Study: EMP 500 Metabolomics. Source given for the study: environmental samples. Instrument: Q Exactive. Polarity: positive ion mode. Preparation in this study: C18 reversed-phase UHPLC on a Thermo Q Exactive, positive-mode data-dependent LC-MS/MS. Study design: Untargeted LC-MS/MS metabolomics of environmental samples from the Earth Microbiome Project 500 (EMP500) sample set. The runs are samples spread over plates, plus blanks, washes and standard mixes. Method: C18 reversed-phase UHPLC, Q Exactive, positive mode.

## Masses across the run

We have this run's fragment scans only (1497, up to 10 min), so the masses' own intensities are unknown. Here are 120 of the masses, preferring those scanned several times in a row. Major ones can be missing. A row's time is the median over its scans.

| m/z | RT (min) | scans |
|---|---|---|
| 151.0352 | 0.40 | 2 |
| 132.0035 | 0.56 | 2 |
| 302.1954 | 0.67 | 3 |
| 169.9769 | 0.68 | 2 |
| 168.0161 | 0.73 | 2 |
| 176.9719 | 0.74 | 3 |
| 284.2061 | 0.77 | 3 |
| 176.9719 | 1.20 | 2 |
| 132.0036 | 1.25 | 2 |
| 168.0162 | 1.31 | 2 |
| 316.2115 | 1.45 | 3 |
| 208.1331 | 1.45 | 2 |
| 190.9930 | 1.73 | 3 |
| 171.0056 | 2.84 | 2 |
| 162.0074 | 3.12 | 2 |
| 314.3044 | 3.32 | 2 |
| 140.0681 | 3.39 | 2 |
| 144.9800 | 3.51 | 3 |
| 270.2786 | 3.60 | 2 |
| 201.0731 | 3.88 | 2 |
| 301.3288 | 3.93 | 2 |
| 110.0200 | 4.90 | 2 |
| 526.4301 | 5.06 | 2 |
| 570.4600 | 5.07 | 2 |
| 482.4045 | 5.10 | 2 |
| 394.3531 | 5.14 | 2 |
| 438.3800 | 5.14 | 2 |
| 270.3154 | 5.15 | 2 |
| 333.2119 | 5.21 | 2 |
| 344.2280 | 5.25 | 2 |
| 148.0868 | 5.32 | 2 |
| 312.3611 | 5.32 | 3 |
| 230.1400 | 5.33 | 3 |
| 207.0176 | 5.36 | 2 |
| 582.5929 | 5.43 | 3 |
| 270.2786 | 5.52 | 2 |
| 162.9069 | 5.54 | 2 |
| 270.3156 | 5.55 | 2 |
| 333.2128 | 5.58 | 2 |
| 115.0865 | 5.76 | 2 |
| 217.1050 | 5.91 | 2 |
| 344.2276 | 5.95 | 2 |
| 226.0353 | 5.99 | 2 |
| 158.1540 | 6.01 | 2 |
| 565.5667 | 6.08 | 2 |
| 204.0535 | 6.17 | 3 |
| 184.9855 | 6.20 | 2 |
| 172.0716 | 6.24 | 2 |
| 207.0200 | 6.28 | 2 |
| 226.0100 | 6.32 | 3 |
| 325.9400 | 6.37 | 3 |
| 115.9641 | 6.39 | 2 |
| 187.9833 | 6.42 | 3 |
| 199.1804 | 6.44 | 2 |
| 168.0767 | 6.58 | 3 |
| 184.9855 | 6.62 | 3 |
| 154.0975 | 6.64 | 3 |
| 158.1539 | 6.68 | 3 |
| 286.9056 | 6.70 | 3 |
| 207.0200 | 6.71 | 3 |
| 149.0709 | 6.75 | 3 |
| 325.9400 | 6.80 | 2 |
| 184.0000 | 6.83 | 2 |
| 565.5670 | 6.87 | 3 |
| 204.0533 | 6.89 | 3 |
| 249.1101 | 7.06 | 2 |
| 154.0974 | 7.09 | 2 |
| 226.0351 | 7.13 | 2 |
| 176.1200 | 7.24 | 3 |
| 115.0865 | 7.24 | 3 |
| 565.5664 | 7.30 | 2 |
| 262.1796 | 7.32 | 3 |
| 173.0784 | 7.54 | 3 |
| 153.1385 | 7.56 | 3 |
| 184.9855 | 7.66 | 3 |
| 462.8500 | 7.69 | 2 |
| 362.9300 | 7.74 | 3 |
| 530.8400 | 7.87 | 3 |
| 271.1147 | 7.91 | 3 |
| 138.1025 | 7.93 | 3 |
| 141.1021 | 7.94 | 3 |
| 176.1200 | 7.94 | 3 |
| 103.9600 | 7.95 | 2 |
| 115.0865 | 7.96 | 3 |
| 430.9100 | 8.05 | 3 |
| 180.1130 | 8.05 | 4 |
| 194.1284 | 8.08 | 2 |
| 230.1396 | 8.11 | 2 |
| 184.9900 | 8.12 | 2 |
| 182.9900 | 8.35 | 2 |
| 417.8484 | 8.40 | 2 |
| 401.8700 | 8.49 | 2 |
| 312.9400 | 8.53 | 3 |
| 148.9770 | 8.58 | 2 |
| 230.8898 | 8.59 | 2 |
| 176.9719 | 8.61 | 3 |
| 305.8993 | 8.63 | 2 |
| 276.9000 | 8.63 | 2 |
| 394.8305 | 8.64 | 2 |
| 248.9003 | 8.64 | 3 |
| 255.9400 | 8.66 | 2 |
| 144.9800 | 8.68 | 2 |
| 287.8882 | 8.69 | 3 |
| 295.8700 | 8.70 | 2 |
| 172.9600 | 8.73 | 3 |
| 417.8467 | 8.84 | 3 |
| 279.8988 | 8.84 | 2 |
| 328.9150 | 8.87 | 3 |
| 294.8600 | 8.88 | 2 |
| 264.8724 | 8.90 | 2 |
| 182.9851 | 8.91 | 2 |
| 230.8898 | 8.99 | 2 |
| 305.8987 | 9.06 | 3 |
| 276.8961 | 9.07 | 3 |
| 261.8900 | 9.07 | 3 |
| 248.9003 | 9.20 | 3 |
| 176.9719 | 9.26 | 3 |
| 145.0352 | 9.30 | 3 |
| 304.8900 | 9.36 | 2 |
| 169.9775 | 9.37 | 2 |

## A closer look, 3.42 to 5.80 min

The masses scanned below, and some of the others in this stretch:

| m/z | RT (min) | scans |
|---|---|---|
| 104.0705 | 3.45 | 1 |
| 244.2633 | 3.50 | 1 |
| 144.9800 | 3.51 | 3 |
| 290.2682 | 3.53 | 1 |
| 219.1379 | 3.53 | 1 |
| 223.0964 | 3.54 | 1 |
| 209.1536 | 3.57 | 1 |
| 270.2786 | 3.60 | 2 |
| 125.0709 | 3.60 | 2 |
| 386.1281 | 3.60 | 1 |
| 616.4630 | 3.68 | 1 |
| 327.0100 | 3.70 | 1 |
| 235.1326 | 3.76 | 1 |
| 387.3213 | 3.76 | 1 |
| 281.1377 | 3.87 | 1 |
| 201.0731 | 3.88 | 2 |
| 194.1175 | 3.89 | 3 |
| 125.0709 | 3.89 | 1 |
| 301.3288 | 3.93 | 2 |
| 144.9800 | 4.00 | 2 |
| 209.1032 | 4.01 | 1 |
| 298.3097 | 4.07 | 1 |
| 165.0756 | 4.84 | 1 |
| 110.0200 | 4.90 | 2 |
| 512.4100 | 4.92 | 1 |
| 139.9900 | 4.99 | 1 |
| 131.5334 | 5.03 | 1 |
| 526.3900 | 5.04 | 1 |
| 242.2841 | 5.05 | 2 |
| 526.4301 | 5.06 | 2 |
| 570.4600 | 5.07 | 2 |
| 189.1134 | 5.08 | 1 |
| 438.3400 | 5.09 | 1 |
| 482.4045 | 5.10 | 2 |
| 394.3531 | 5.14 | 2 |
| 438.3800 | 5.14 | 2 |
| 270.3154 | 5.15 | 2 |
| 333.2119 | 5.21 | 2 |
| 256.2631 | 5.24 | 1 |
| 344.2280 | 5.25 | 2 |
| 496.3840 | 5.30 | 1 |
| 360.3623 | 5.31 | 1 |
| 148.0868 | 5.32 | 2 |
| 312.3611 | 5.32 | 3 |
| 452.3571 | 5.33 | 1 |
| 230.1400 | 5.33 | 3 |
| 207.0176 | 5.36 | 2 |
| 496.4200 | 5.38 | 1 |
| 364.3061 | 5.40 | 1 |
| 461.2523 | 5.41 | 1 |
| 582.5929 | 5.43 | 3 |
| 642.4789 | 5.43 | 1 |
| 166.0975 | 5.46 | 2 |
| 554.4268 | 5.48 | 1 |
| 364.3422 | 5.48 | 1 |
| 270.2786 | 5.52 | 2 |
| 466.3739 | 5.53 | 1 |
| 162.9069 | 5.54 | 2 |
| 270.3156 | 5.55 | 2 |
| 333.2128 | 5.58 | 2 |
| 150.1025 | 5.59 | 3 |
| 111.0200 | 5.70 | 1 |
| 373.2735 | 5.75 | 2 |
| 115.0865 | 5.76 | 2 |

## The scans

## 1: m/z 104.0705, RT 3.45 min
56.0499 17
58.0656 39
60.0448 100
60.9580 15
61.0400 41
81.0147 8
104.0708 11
C4H10NO2+; most likely C4H9NO2 as [M+H]+. No structure assigned. Estimated probability 0.75.
Peak assignments:
m/z 104.0708 C4H10NO2+ precursor
m/z 60.0448 C2H6NO+
m/z 58.0656 C3H8N+
m/z 56.0499 C3H6N+

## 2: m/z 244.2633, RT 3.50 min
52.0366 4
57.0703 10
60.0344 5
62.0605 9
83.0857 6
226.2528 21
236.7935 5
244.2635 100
Ion formula C15H34NO+; adduct and structure open. Estimated probability 0.97.
Possible structures for C15H33NO [M+H]+ (probability):
2-(11-methyldodecylamino)ethanol, CC(C)CCCCCCCCCCNCCO 11%
laurixamine, CCCCCCCCCCCCOCCCN 6%
4-amino-3-methyltetradecan-5-ol, CCCCCCCCCC(O)C(N)C(C)CC 5%
N-ethyl-5-(2-ethylhexoxy)pentan-1-amine, CCCCC(CC)COCCCCCNCC 5%
not listed 73%
Peak assignments:
m/z 244.2635 C15H34NO+ precursor
m/z 226.2528 C15H32N+
m/z 83.0857 C6H11+
m/z 62.0605 C2H8NO+
m/z 57.0703 C4H9+

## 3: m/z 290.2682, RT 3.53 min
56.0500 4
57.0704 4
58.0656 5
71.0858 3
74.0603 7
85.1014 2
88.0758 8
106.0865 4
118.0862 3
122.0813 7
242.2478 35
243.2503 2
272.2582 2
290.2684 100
Ion formula C16H36NO3+; adduct and structure open. Estimated probability 0.99. Class: Organonitrogen compounds.
Peak assignments:
m/z 290.2684 C16H36NO3+ precursor
m/z 272.2582 C16H34NO2+
m/z 242.2478 C15H32NO+
m/z 122.0813 C4H12NO3+
m/z 118.0862 C5H12NO2+
m/z 106.0865 C4H12NO2+
m/z 88.0758 C4H10NO+
m/z 85.1014 C6H13+
m/z 74.0603 C3H8NO+
m/z 71.0858 C5H11+
m/z 58.0656 C3H8N+
m/z 57.0704 C4H9+
m/z 56.0500 C3H6N+

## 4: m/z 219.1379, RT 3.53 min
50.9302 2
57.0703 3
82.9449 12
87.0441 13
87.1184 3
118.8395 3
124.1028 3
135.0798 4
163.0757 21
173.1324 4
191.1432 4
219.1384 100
Ion formula C14H19O2+; adduct and structure open. Estimated probability 0.99.
Peak assignments:
m/z 219.1384 C14H19O2+ precursor
m/z 191.1432 C13H19O+
m/z 173.1324 C13H17+
m/z 163.0757 C10H11O2+
m/z 135.0798 C9H11O+
m/z 87.0441 C4H7O2+
m/z 57.0703 C4H9+

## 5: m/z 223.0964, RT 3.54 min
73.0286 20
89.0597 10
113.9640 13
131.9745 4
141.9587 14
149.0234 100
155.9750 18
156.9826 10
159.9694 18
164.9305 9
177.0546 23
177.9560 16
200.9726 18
[M+H]+ of C12H14O4: Diethyl phthalate, CCOC(=O)c1ccccc1C(=O)OCC. Estimated probability 0.92. Class: Benzene and substituted derivatives.
Possible structures for C12H14O4 [M+H]+ (probability):
Diethyl phthalate, CCOC(=O)c1ccccc1C(=O)OCC 92%
not listed 8%
Peak assignments:
m/z 177.0546 C10H9O3+
m/z 149.0234 C8H5O3+
m/z 89.0597 C4H9O2+
m/z 73.0286 C3H5O2+

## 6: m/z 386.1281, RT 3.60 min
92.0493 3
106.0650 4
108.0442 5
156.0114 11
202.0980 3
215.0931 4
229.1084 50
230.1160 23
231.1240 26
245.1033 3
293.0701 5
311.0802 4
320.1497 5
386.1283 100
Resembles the [M+H]+ spectrum of Sulfapyrazole (Cc1cc(NS(=O)(=O)c2ccc(N)cc2)n(-c2ccccc2)n1, m/z 329.1067); the precursor differs by +C2H3NO. Formula C18H19N5O3S, [M+H]+. The formula is firmer than the structure.
Peak assignments:
m/z 386.1283 C18H20N5O3S+ precursor
m/z 293.0701 C12H13N4O3S+
m/z 231.1240 C12H15N4O+
m/z 230.1160 C12H14N4O+•
m/z 229.1084 C12H13N4O+
m/z 215.0931 C11H11N4O+
m/z 202.0980 C11H12N3O+
m/z 156.0114 C6H6NO2S+
m/z 108.0442 C6H6NO+
m/z 106.0650 C7H8N+
m/z 92.0493 C6H6N+

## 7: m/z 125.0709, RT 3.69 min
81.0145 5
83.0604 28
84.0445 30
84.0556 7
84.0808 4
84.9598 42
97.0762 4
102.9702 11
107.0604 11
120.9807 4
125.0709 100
Ion formula C6H9N2O+; adduct and structure open.

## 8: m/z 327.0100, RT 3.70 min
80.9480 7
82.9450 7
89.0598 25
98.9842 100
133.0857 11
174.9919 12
Ion formula C9H19Cl3O4P+; adduct and structure open. Estimated probability 0.98. Class: Organic phosphoric acids and derivatives.
Possible structures for C9H18Cl3O4P [M+H]+ (probability):
Tris(1-chloro-2-propyl)phosphate, CC(CCl)OP(=O)(OC(C)CCl)OC(C)CCl 28%
bis(1-chloropropan-2-yl) 2-chloropropyl phosphate, CC(Cl)COP(=O)(OC(C)CCl)OC(C)CCl 5%
Tris(2-chloropropyl) phosphate, CC(Cl)COP(=O)(OCC(C)Cl)OCC(C)Cl 4%
not listed 63%

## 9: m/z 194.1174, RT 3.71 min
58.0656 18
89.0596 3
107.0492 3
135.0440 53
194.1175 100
C11H16NO2+; most likely C11H16NO2 as [M]+. No structure assigned. Estimated probability 0.88.
Possible structures for C11H16NO2 [M]+ (probability):
(4-carboxyphenyl)methyl-trimethylazanium, C[N+](C)(C)Cc1ccc(C(=O)O)cc1 57%
(3-carboxyphenyl)methyl-trimethylazanium, C[N+](C)(C)Cc1cccc(C(=O)O)c1 6%
not listed 37%
Peak assignments:
m/z 194.1175 C11H16NO2+ precursor
m/z 135.0440 C8H7O2+
m/z 107.0492 C7H7O+
m/z 58.0656 C3H8N+

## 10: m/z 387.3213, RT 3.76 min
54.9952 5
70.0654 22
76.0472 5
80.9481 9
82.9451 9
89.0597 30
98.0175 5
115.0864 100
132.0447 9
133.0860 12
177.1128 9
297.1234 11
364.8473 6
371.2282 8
C21H43N2O4+; most likely C21H42N2O4 as [M+H]+. No structure assigned. Estimated probability 0.94. Class: Carboxylic acids and derivatives.
Peak assignments:
m/z 132.0447 C8H6NO+
m/z 115.0864 C5H11N2O+
m/z 70.0654 C4H8N+

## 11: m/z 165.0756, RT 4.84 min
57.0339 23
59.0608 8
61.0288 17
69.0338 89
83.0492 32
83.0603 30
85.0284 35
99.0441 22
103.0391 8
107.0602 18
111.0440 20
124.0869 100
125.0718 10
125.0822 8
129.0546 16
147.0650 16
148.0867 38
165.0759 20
C6H13O5+; most likely C6H12O5 as [M+H]+. No structure assigned. Estimated probability 0.91. Class: Organooxygen compounds.
Possible structures (probability):
1,5-anhydro-glucitol, OCC1OCC(O)C(O)C1O as [M+H]+ 6%
2-[(1R)-1,2-dihydroxyethyl]oxolane-3,4-diol, OCC(O)C1OCC(O)C1O as [M+H]+ 5%
Mannitol, OCC(O)C(O)C(O)C(O)CO as [M+H-H2O]+ 4%
Arabino-2-deoxyhexose, OCC1OC(O)CC(O)C1O as [M+H]+ 4%
not listed 81%
Peak assignments:
m/z 165.0759 C6H13O5+ precursor
m/z 147.0650 C6H11O4+
m/z 129.0546 C6H9O3+
m/z 111.0440 C6H7O2+
m/z 103.0391 C4H7O3+
m/z 99.0441 C5H7O2+
m/z 85.0284 C4H5O2+
m/z 83.0492 C5H7O+
m/z 69.0338 C4H5O+
m/z 61.0288 C2H5O2+
m/z 57.0339 C3H5O+

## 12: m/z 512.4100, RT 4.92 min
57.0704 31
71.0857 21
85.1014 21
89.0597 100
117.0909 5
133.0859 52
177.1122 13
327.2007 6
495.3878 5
Formula only (level 4): C33H50O3, [M+NH4]+.
Peak assignments:
m/z 117.0909 C6H13O2+
m/z 85.1014 C6H13+
m/z 71.0857 C5H11+
m/z 57.0704 C4H9+

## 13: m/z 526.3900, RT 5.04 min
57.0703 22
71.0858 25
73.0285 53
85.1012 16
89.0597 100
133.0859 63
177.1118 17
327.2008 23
Low-mass fragments fit 133.0859 C6H13O3+, 89.0597 C4H9O2+, 85.1012 C6H13+, 73.0285 C3H5O2+, 71.0858 C5H11+, 57.0703 C4H9+. Often a marker: 133.0859 (polyethylene glycol unit), 89.0597 (polyethylene glycol unit); isomers are possible.

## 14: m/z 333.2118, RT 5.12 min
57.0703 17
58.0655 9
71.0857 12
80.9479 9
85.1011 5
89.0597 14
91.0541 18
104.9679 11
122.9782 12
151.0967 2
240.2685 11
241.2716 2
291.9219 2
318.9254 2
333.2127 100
Low-mass fragments fit 91.0541 C7H7+, 89.0597 C4H9O2+, 85.1011 C6H13+, 71.0857 C5H11+, 58.0655 C3H8N+, 57.0703 C4H9+. Often a marker: 91.0541 (benzyl or tropylium), 89.0597 (polyethylene glycol unit); isomers are possible.

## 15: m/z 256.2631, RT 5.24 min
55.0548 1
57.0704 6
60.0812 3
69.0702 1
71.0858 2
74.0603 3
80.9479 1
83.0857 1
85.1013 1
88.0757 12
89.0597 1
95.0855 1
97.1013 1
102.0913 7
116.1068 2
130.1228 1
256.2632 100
Level 2: Palmitamide | C16H33NO | [M+H]+ | CCCCCCCCCCCCCCCC(N)=O Lipid shorthand: FA 16:0 amide. Chain isomers are possible.
Peak assignments:
m/z 256.2632 C16H34NO+ precursor
m/z 130.1228 C7H16NO+
m/z 116.1068 C6H14NO+
m/z 102.0913 C5H12NO+
m/z 97.1013 C7H13+
m/z 95.0855 C7H11+
m/z 88.0757 C4H10NO+
m/z 85.1013 C6H13+
m/z 83.0857 C6H11+
m/z 74.0603 C3H8NO+
m/z 71.0858 C5H11+
m/z 69.0702 C5H9+
m/z 57.0704 C4H9+
m/z 55.0548 C4H7+

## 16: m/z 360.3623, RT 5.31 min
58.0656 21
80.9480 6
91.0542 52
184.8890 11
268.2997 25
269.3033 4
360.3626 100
Cetalkonium, CCCCCCCCCCCCCCCC[N+](C)(C)Cc1ccccc1 or a close isomer (C25H46N, [M]+). Estimated probability 0.95. Class: Benzene and substituted derivatives.
Peak assignments:
m/z 360.3626 C25H46N+ precursor
m/z 268.2997 C18H38N+
m/z 91.0542 C7H7+
m/z 58.0656 C3H8N+

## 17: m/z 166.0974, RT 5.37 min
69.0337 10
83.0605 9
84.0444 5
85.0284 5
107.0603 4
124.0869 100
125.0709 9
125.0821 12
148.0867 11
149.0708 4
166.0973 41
C8H12N3O+; most likely C8H11N3O as [M+H]+. No structure assigned. Estimated probability 0.87.
Possible structures for C8H11N3O [M+H]+ (probability):
N-(2,5-dimethylpyrimidin-4-yl)acetamide, CC(=O)Nc1nc(C)ncc1C (in silico) 9%
CC(=O)Nc1cnc(C)nc1C (in silico) 4%
CC(=O)Nc1nc(C)cnc1C (in silico) 4%
not listed 83%
Peak assignments:
m/z 166.0973 C8H12N3O+ precursor
m/z 149.0708 C8H9N2O+
m/z 148.0867 C8H10N3+
m/z 125.0709 C6H9N2O+
m/z 124.0869 C6H10N3+
m/z 107.0603 C6H7N2+
m/z 84.0444 C4H6NO+
m/z 83.0605 C4H7N2+
m/z 69.0337 C4H5O+

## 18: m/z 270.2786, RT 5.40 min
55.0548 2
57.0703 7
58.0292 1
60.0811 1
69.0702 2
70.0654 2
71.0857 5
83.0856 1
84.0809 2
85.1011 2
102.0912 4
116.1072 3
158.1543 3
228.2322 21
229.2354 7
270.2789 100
C17H36NO+; most likely C17H35NO as [M+H]+. No structure assigned. Estimated probability 0.98.
Peak assignments:
m/z 270.2789 C17H36NO+ precursor
m/z 228.2322 C14H30NO+
m/z 158.1543 C9H20NO+
m/z 116.1072 C6H14NO+
m/z 102.0912 C5H12NO+
m/z 85.1011 C6H13+
m/z 84.0809 C5H10N+
m/z 83.0856 C6H11+
m/z 71.0857 C5H11+
m/z 70.0654 C4H8N+
m/z 69.0702 C5H9+
m/z 60.0811 C3H10N+
m/z 58.0292 C2H4NO+
m/z 57.0703 C4H9+
m/z 55.0548 C4H7+

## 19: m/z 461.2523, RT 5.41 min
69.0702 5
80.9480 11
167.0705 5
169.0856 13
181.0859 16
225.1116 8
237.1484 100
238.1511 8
Ion formula probably C26H37O7+. Estimated probability 0.52.
Possible structures for C26H36O7 [M+H]+ (probability):
CCCCCC(=O)c1c(O)cc(O)c(C(C2=C(O)C(C)(C)C(=O)C(C)(C)C2=O)C(C)C)c1O 20%
not listed 80%
Peak assignments:
m/z 237.1484 C14H21O3+
m/z 225.1116 C12H17O4+
m/z 181.0859 C10H13O3+
m/z 169.0856 C9H13O3+
m/z 167.0705 C9H11O3+
m/z 69.0702 C5H9+

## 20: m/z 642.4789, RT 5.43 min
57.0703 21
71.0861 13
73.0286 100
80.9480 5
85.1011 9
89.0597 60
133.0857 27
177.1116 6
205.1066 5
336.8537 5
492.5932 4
C32H68NO11+; most likely C32H64O11 as [M+NH4]+. No structure assigned. Estimated probability 0.97.
Possible structures for C32H64O11 [M+NH4]+ (probability):
CCCCCCCCCCCCCOCCOCCOCCOCCOCCOCCOCCOCCOCCOC=O (in silico) 5%
CCCCCCCCCCCCCC(=O)OCCOCCOCCOCCOCCOCCOCCOCCOCCO 4%
CCCCCCCCCCCCOCCOCCOCCOCCOCCOCCOCCOCCOCCOC(C)=O 4%
not listed 87%
Peak assignments:
m/z 205.1066 C9H17O5+
m/z 177.1116 C8H17O4+
m/z 133.0857 C6H13O3+
m/z 89.0597 C4H9O2+
m/z 85.1011 C6H13+
m/z 73.0286 C3H5O2+
m/z 71.0861 C5H11+
m/z 57.0703 C4H9+

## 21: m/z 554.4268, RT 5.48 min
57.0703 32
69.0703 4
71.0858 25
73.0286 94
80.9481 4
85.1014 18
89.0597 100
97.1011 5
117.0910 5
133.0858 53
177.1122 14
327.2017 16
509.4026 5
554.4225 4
C28H60NO9+; most likely C28H56O9 as [M+NH4]+. No structure assigned. Estimated probability 0.98.
Possible structures for C28H56O9 [M+NH4]+ (probability):
CCCCCCCCCCCCCC(=O)OCCOCCOCCOCCOCCOCCOCCO 25%
not listed 75%
Peak assignments:
m/z 554.4225 C28H60NO9+ precursor
m/z 509.4026 C27H57O8+
m/z 327.2017 C14H31O8+
m/z 177.1122 C8H17O4+
m/z 133.0858 C6H13O3+
m/z 117.0910 C6H13O2+
m/z 97.1011 C7H13+
m/z 89.0597 C4H9O2+
m/z 85.1014 C6H13+
m/z 73.0286 C3H5O2+
m/z 71.0858 C5H11+
m/z 69.0703 C5H9+
m/z 57.0703 C4H9+

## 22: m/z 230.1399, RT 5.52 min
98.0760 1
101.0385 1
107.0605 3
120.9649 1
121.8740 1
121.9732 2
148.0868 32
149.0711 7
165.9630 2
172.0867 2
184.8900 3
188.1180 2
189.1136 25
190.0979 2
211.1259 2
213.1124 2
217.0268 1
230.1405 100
Ion formula C12H16N5+; adduct and structure open. Estimated probability 0.94.
Peak assignments:
m/z 230.1405 C12H16N5+ precursor
m/z 189.1136 C10H13N4+
m/z 188.1180 C11H14N3+
m/z 172.0867 C10H10N3+
m/z 148.0868 C8H10N3+
m/z 107.0605 C6H7N2+
m/z 101.0385 C8H5+

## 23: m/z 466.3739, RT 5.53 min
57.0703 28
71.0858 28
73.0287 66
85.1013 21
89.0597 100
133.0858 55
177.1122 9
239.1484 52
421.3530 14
C24H52NO7+; most likely C24H48O7 as [M+NH4]+. No structure assigned. Estimated probability 0.90. Class: Carboxylic acids and derivatives.
Possible structures for C24H48O7 [M+NH4]+ (probability):
CCCCCCCCCCCCCC(=O)OCCOCCOCCOCCOCCO 7%
CCCCCCCCCCCCCOCCOCCOCCOCCOCCOC=O (in silico) 7%
CCCCCCCCCCCCOCCOCCOCCOCCOCCOC(C)=O 4%
not listed 82%
Peak assignments:
m/z 421.3530 C23H49O6+
m/z 239.1484 C10H23O6+
m/z 85.1013 C6H13+
m/z 73.0287 C3H5O2+
m/z 71.0858 C5H11+
m/z 57.0703 C4H9+

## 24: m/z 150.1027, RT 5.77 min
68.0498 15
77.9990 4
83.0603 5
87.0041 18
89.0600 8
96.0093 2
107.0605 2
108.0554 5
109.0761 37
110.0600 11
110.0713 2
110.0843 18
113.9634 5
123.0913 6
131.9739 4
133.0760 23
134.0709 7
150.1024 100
Ion formula C8H12N3+; adduct and structure open. Estimated probability 0.98.
Peak assignments:
m/z 150.1024 C8H12N3+ precursor
m/z 134.0709 C7H8N3+
m/z 133.0760 C8H9N2+
m/z 123.0913 C7H11N2+
m/z 110.0713 C5H8N3+
m/z 109.0761 C6H9N2+
m/z 108.0554 C5H6N3+
m/z 107.0605 C6H7N2+
m/z 83.0603 C4H7N2+
m/z 68.0498 C4H6N+

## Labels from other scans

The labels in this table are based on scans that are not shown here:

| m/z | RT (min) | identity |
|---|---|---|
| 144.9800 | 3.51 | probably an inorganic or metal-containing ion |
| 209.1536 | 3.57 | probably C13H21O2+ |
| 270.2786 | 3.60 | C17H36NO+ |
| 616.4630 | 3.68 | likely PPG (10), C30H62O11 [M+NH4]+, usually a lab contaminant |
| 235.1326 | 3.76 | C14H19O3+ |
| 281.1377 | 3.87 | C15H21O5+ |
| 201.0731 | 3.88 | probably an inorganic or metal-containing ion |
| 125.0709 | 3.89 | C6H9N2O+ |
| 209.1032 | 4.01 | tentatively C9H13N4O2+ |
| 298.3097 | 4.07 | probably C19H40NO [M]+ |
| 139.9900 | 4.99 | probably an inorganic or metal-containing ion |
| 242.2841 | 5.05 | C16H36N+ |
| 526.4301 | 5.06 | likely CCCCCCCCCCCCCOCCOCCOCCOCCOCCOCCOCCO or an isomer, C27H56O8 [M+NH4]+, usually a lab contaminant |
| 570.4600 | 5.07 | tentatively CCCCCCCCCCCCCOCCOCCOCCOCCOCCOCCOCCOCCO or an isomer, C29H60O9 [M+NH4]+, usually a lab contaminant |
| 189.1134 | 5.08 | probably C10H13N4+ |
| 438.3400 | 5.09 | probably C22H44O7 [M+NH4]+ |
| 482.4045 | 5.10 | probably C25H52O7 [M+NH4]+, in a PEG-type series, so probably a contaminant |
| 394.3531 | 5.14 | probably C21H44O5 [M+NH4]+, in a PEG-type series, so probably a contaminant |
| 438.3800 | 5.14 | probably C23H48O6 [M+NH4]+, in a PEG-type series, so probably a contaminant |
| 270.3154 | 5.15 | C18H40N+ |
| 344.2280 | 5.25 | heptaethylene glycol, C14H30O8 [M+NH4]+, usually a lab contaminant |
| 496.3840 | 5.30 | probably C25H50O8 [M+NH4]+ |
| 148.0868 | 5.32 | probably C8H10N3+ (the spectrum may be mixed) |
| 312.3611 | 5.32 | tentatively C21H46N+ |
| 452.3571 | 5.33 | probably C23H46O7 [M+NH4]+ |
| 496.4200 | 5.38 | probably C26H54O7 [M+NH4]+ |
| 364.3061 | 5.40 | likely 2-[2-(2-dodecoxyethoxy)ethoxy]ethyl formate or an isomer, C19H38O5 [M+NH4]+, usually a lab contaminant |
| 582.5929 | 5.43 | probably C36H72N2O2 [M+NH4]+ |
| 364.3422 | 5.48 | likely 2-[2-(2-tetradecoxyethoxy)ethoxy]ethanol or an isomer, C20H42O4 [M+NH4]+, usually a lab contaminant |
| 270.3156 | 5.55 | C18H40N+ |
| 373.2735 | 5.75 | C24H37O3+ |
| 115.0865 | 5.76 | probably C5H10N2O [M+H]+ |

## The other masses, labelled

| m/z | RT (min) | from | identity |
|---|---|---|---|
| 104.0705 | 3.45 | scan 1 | probably C4H9NO2 [M+H]+ |
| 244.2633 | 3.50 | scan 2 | C15H34NO+ |
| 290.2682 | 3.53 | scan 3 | C16H36NO3+ |
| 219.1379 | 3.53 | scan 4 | C14H19O2+ |
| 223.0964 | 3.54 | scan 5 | Diethyl phthalate, C12H14O4 [M+H]+, usually a lab contaminant |
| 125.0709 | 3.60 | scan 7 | probably C6H9N2O+ |
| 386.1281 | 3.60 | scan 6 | probably C18H19N5O3S [M+H]+ |
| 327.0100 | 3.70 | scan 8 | C9H19Cl3O4P+ |
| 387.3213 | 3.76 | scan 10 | probably C21H42N2O4 [M+H]+ |
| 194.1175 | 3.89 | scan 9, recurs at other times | probably C11H16NO2 [M]+ (perhaps background, or a peak's tail) |
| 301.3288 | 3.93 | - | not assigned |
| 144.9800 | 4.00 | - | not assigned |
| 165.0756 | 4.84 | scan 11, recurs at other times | probably C6H12O5 [M+H]+ (perhaps background, or a peak's tail) |
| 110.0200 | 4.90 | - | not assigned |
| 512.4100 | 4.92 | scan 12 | probably C33H50O3 [M+NH4]+ |
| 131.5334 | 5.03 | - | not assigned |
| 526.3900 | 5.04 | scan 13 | not assigned |
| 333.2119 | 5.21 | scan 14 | not assigned |
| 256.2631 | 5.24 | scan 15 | putatively Palmitamide or an isomer, C16H33NO [M+H]+, usually a lab contaminant |
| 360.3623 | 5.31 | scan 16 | Cetalkonium or an isomer, C25H46N [M]+, usually a lab contaminant |
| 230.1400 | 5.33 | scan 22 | C12H16N5+ |
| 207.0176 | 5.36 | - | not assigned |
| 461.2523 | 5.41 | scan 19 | tentatively C26H37O7+ |
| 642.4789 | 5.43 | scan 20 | probably C32H64O11 [M+NH4]+ |
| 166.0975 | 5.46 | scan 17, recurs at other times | probably C8H11N3O [M+H]+ (perhaps background, or a peak's tail) |
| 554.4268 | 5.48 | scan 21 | probably C28H56O9 [M+NH4]+ |
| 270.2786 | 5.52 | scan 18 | probably C17H35NO [M+H]+ |
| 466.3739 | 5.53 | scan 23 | probably C24H48O7 [M+NH4]+ |
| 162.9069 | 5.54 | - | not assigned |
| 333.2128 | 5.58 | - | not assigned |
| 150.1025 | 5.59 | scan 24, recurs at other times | C8H12N3+ (perhaps background, or a peak's tail) |
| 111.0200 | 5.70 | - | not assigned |